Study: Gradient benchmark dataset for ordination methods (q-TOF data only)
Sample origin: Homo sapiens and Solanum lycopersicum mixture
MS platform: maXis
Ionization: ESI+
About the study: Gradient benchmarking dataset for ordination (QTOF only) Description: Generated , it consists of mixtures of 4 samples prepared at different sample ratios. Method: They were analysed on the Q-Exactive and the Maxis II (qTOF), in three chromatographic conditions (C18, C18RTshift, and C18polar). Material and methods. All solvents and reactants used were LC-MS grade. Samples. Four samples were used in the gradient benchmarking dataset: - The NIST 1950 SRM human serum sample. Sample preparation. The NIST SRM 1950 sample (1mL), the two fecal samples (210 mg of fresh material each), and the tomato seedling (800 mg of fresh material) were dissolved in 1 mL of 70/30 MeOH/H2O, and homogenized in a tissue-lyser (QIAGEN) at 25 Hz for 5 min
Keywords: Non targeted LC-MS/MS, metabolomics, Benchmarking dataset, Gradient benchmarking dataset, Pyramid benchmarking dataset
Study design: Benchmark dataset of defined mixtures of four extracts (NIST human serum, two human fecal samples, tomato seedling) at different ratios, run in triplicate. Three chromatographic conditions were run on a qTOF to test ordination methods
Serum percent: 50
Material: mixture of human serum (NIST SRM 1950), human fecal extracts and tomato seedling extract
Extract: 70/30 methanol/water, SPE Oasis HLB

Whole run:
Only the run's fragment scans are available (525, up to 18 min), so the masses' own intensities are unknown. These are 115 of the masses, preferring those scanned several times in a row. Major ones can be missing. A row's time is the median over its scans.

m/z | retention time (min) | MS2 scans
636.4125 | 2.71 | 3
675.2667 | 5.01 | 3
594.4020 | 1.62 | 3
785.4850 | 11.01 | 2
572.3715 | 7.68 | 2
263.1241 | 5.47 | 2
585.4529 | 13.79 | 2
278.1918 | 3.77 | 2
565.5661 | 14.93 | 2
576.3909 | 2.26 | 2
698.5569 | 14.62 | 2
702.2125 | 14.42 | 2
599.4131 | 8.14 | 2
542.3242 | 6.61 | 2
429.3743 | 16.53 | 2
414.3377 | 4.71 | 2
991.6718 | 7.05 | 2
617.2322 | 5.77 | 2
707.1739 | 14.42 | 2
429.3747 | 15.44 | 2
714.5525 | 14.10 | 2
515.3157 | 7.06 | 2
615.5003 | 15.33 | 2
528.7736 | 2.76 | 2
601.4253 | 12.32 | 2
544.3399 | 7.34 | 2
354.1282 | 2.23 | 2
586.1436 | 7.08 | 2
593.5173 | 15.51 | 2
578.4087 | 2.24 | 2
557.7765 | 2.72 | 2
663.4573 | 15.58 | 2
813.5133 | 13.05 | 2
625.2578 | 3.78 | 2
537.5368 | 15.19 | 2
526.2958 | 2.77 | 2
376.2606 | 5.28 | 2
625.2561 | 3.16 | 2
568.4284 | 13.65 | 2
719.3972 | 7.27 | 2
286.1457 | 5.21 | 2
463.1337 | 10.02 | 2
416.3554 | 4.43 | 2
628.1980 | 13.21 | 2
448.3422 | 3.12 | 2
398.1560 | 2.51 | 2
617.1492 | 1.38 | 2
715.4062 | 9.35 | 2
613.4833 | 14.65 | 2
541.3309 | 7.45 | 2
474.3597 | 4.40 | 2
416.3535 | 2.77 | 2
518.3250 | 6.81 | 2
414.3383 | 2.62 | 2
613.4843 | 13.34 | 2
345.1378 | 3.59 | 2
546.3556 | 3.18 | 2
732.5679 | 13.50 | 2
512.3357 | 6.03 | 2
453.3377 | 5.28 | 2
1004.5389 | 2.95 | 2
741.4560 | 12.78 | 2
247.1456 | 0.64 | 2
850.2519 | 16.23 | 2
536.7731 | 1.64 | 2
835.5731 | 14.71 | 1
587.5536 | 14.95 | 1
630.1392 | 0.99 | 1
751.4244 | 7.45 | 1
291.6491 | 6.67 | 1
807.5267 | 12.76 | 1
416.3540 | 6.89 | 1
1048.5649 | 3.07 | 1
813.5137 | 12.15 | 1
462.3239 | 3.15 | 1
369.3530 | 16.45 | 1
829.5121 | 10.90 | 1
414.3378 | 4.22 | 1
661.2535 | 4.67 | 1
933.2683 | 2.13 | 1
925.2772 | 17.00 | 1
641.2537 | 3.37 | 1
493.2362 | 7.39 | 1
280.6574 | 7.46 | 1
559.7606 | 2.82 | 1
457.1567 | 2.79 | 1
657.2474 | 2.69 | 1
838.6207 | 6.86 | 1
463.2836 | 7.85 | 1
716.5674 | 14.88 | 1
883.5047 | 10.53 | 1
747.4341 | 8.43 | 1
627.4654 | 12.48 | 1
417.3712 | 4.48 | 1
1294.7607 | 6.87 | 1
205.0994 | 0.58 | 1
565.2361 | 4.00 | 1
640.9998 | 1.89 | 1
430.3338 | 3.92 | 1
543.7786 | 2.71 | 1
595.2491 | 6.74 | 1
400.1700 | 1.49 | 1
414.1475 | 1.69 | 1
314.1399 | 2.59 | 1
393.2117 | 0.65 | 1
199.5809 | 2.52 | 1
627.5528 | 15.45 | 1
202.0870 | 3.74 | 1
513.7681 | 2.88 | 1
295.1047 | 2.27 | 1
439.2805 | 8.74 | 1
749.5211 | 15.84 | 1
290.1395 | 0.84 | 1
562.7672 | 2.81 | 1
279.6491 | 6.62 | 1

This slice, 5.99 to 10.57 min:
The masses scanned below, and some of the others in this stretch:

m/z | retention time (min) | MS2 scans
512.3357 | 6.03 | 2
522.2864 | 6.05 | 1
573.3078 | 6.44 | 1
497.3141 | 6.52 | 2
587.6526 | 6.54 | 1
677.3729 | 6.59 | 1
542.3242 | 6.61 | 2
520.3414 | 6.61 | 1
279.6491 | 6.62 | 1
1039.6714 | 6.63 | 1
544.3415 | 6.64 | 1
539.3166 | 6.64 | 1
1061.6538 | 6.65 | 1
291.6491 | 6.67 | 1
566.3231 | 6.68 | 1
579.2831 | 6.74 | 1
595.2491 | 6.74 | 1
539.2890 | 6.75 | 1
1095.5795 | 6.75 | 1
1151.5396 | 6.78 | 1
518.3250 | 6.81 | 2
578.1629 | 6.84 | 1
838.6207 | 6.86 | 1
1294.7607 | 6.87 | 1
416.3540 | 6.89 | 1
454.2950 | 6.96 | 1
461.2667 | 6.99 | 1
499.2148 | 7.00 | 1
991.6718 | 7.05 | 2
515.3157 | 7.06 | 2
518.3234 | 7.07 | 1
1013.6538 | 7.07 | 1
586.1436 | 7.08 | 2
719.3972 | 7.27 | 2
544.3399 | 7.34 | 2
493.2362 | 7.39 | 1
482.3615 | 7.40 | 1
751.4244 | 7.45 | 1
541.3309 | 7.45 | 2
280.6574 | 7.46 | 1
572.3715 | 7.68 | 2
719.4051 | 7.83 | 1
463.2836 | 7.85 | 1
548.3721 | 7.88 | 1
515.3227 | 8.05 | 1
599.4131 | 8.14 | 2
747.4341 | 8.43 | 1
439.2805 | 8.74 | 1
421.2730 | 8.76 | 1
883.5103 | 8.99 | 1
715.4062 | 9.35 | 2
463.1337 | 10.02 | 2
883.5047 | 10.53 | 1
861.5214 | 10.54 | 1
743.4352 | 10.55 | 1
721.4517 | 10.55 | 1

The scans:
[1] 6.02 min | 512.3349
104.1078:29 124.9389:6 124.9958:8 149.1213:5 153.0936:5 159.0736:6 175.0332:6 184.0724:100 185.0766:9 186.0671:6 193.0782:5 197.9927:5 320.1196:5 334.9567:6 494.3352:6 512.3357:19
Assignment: Tentatively the lipid LPC 16:0;O (C24H50NO8P, [M+H]+).
Assigned peaks:
- 104.1078: C5H14NO+
- 184.0724: C5H15NO4P+
- 512.3357: C24H51NO8P+ (precursor)

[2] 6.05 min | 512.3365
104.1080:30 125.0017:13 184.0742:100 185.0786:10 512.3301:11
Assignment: Tentatively the lipid LPC 16:0;O (C24H50NO8P, [M+H]+). A better scan would help confirm this.
Assigned peaks:
- 104.1080: C5H14NO+
- 184.0742: C5H15NO4P+
- 512.3301: C24H51NO8P+ (precursor)

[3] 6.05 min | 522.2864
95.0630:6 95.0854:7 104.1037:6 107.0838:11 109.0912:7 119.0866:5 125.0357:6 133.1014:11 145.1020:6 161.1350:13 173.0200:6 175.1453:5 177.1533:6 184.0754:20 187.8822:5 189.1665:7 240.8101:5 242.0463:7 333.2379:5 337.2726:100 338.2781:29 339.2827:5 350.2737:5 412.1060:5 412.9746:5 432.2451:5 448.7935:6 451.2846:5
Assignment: Fragments with one fitting formula: 145.1020 C11H13+, 133.1014 C10H13+, 95.0854 C7H11+.

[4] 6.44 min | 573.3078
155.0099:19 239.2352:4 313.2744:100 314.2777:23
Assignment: Probably LPI 16:0, C25H49O12P, as [M+H]+.
Assigned peaks:
- 155.0099: C3H8O5P+
- 313.2744: C19H37O3+

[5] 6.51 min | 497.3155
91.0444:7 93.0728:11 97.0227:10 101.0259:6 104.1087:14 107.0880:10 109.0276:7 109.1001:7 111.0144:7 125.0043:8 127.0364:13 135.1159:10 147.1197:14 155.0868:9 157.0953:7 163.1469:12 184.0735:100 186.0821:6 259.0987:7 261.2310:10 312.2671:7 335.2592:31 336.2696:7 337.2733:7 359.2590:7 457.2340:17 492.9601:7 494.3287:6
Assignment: Mass differences fit C6H10O5 to 335.2592. Fragments with one fitting formula: 135.1159 C10H15+.

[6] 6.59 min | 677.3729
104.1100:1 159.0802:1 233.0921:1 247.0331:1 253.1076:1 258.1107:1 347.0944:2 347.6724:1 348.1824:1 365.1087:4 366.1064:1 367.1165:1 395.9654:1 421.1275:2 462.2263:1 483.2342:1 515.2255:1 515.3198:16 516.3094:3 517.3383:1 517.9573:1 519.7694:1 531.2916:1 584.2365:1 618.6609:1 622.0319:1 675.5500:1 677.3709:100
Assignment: Tentative composition C31H58NaO14+.
Assigned peaks:
- 159.0802: C11H11O+
- 253.1076: C13H17O5+
- 347.0944: C12H20NaO10+
- 365.1087: C14H21O11+
- 515.3198: C25H48NaO9+
- 517.3383: C27H49O9+
- 677.3709: C31H58NaO14+ (precursor)

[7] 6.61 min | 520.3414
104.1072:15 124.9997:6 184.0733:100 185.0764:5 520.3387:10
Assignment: LPC 18:2, C26H50NO7P, [M+H]+; lysophosphatidylcholine by its class-specific fragments. Double-bond position and branching are not determined.
Assigned peaks:
- 104.1072: C5H14NO+
- 124.9997: C2H6O4P+
- 184.0733: C5H15NO4P+
- 520.3387: C26H51NO7P+ (precursor)

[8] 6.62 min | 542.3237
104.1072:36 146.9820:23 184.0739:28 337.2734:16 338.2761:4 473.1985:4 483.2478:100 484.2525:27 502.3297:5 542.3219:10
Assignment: Comes out with scan 7, and together they fit one molecule, C26H50NO7P, as [M+H]+ there and [M+Na]+ here. That would make the ion C26H50NNaO7P+.
Assigned peaks:
- 104.1072: C5H14NO+
- 146.9820: C2H5NaO4P+
- 337.2734: C21H37O3+
- 483.2478: C23H41NaO7P+
- 542.3219: C26H50NNaO7P+ (precursor)

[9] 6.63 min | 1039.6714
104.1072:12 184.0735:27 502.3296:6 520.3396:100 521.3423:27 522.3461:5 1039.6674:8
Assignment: Tentative composition C52H101N2O14P2+. Much of the strong signal is not assigned to this ion.

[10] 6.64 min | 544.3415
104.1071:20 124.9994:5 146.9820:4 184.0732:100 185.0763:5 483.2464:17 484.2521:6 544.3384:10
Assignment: [M+H]+ of LPC 20:4, C28H50NO7P.
Assigned peaks:
- 104.1071: C5H14NO+
- 124.9994: C2H6O4P+
- 184.0732: C5H15NO4P+
- 544.3384: C28H51NO7P+ (precursor)

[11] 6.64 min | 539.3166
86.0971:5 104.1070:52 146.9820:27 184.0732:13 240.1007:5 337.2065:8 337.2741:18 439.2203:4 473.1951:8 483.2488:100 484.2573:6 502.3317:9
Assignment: Fragments with one fitting formula: 104.1070 C5H14NO+, 86.0971 C5H12N+.

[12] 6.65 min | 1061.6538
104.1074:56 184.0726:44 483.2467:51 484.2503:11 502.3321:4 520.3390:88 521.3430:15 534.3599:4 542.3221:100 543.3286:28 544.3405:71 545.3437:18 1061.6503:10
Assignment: Comes out with scan 7, and together they fit one molecule, C26H50NO7P, as [M+H]+ there and [2M+Na]+ here. That would make the ion C52H100N2NaO14P2+.

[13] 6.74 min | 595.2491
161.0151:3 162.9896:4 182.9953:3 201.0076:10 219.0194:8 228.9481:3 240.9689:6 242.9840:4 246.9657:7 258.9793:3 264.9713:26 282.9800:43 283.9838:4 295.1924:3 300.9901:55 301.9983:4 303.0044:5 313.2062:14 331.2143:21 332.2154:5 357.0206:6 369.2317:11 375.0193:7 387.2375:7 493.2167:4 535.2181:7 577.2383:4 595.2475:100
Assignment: Candidate ion formulas, none certain: C32H37ClFN4O4+ 0.10.

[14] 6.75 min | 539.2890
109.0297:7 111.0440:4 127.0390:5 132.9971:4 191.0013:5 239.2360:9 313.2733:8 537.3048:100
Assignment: Tentative composition C25H47O10S+. This ion alone may not settle the call. Much of the strong signal is not assigned to this ion.

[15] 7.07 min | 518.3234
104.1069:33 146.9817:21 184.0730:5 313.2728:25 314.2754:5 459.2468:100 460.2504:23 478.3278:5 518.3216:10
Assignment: [M+Na]+ of C24H50NO7P. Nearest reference: LPC 16:0; the fit is partial.
Assigned peaks:
- 104.1069: C5H14NO+
- 146.9817: C2H5NaO4P+
- 313.2728: C19H37O3+
- 459.2468: C21H41NaO7P+
- 518.3216: C24H50NNaO7P+ (precursor)

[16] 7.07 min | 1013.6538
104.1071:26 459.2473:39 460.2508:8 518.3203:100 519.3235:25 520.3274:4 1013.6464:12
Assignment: Elutes with scan 15, and the two masses fit one molecule, C24H50NO7P, as [M+Na]+ there and [2M+Na]+ here. So this ion is probably C48H100N2NaO14P2+.
Assigned peaks:
- 104.1071: C5H14NO+

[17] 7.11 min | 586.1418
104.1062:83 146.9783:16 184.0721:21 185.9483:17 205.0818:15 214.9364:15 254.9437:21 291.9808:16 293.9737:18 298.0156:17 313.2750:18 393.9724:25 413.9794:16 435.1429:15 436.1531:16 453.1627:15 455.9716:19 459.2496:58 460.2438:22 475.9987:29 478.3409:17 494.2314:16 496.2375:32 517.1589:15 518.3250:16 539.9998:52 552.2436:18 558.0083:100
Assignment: Fragments with one fitting formula: 104.1062 C5H14NO+.

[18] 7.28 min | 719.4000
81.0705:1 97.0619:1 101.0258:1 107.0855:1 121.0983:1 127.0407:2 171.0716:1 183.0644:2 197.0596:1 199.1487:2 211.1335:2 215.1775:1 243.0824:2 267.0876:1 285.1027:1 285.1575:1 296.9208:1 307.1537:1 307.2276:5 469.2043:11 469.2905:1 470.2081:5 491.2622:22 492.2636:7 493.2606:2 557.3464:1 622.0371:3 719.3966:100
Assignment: Fragments with one fitting formula: 107.0855 C8H11+, 81.0705 C6H9+.

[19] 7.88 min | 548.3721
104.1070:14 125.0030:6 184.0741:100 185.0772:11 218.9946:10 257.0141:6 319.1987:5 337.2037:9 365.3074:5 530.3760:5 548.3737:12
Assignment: LPC 20:2, C28H54NO7P, [M+H]+; lysophosphatidylcholine by its class-specific fragments. Double-bond position and branching are not determined.
Assigned peaks:
- 104.1070: C5H14NO+
- 184.0741: C5H15NO4P+
- 548.3737: C28H55NO7P+ (precursor)

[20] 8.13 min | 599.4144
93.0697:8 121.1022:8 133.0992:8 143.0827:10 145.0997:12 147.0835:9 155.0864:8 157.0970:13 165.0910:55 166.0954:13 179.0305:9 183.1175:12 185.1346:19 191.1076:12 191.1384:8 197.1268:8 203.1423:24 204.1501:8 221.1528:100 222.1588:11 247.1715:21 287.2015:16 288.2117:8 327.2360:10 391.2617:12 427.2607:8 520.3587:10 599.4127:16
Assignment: Tentative composition C40H55O4+. Likely class: Prenol lipids. A better scan would help confirm this.
Assigned peaks:
- 93.0697: C7H9+
- 121.1022: C9H13+
- 155.0864: C12H11+
- 165.0910: C10H13O2+
- 183.1175: C14H15+
- 191.1076: C12H15O2+
- 203.1423: C14H19O+
- 221.1528: C14H21O2+
- 287.2015: C19H27O2+
- 391.2617: C27H35O2+
- 599.4127: C40H55O4+ (precursor)

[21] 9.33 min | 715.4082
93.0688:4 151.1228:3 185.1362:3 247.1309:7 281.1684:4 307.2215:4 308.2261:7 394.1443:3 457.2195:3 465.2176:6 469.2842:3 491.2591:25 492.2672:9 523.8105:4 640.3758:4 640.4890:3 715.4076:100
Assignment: Mass differences fit C2H5NO2 to 640.3758. Fragments with one fitting formula: 151.1228 C9H15N2+.

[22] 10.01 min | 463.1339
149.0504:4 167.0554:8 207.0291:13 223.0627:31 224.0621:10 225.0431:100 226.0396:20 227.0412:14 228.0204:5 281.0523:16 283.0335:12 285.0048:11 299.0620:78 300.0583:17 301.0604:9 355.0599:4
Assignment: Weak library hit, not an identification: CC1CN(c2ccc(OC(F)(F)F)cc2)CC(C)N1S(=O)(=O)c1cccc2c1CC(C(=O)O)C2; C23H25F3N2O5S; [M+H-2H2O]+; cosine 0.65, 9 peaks.

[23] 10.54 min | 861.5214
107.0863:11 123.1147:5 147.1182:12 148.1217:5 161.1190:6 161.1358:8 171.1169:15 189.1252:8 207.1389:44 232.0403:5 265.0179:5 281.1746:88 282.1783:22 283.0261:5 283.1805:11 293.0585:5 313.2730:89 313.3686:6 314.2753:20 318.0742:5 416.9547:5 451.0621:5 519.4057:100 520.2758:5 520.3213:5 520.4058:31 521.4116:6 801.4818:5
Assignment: Fragments with one fitting formula: 171.1169 C13H15+, 107.0863 C8H11+.

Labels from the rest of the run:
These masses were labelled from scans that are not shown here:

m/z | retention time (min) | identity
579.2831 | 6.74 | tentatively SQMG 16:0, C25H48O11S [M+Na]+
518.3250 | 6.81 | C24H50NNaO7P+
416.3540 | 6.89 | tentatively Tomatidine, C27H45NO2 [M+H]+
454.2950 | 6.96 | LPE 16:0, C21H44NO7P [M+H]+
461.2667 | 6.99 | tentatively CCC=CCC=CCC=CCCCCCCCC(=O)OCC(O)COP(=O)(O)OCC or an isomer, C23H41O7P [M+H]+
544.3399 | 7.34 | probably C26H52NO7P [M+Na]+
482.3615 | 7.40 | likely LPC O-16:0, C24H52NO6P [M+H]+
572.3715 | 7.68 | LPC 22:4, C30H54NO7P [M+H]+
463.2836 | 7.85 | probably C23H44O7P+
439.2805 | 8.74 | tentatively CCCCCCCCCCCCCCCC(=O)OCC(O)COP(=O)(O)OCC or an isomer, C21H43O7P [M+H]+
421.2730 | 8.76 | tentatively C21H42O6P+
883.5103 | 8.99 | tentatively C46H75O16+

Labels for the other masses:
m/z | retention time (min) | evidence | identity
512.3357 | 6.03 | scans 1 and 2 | tentatively LPC 16:0;O, C24H50NO8P [M+H]+
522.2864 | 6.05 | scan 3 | unassigned
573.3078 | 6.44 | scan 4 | likely LPI 16:0, C25H49O12P [M+H]+
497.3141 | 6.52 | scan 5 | unassigned
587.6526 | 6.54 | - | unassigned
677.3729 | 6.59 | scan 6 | tentatively C31H58NaO14+
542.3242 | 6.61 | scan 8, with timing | probably [M+Na]+ of the molecule that gives 520.3414 (LPC 18:2)
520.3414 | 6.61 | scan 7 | LPC 18:2, C26H50NO7P [M+H]+
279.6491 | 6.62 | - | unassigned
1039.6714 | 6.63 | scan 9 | tentatively C52H101N2O14P2+ (the spectrum may be mixed)
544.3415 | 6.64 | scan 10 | LPC 20:4, C28H50NO7P [M+H]+
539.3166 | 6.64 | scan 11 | unassigned
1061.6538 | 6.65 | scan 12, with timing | probably [2M+Na]+ of the molecule that gives 520.3414 (LPC 18:2)
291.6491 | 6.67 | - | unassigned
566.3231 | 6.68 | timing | probably [M+Na]+ of the molecule that gives 544.3415 (LPC 20:4)
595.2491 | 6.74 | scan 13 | unassigned
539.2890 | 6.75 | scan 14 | tentatively C25H47O10S+ (the spectrum may be mixed)
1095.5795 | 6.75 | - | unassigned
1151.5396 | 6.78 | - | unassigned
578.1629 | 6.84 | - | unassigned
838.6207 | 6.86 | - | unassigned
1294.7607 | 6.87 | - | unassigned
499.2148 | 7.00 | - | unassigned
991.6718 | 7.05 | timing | probably [2M+H]+ of the molecule that gives 518.3234 (tentatively LPC 16:0 or an isomer)
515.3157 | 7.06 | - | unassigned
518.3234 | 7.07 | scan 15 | tentatively LPC 16:0 or an isomer, C24H50NO7P [M+Na]+
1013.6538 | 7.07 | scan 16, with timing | probably [2M+Na]+ of the molecule that gives 518.3234 (tentatively LPC 16:0 or an isomer)
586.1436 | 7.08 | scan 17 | unassigned
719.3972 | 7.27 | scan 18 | unassigned
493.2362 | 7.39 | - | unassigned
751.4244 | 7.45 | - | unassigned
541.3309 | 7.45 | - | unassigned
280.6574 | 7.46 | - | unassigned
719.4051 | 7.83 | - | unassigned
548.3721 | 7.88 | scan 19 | LPC 20:2, C28H54NO7P [M+H]+
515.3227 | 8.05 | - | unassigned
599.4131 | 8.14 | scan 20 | tentatively C40H55O4+
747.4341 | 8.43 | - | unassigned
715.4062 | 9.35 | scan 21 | unassigned
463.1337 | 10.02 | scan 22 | unassigned
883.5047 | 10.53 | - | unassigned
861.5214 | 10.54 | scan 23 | unassigned
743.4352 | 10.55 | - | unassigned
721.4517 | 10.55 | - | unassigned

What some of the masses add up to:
- At 6.61 min, 3 masses probably come from one molecule, LPC 18:2 (C26H50NO7P): 520.3414 [M+H]+, 542.3242 [M+Na]+ and 1061.6538 [2M+Na]+.
- At 6.64 min, 2 masses probably come from one molecule, LPC 20:4 (C28H50NO7P): 544.3415 [M+H]+ and 566.3231 [M+Na]+.
- At 7.07 min, 3 masses probably come from one molecule, tentatively LPC 16:0 or an isomer (C24H50NO7P): 518.3234 [M+Na]+, 991.6718 [2M+H]+ and 1013.6538 [2M+Na]+.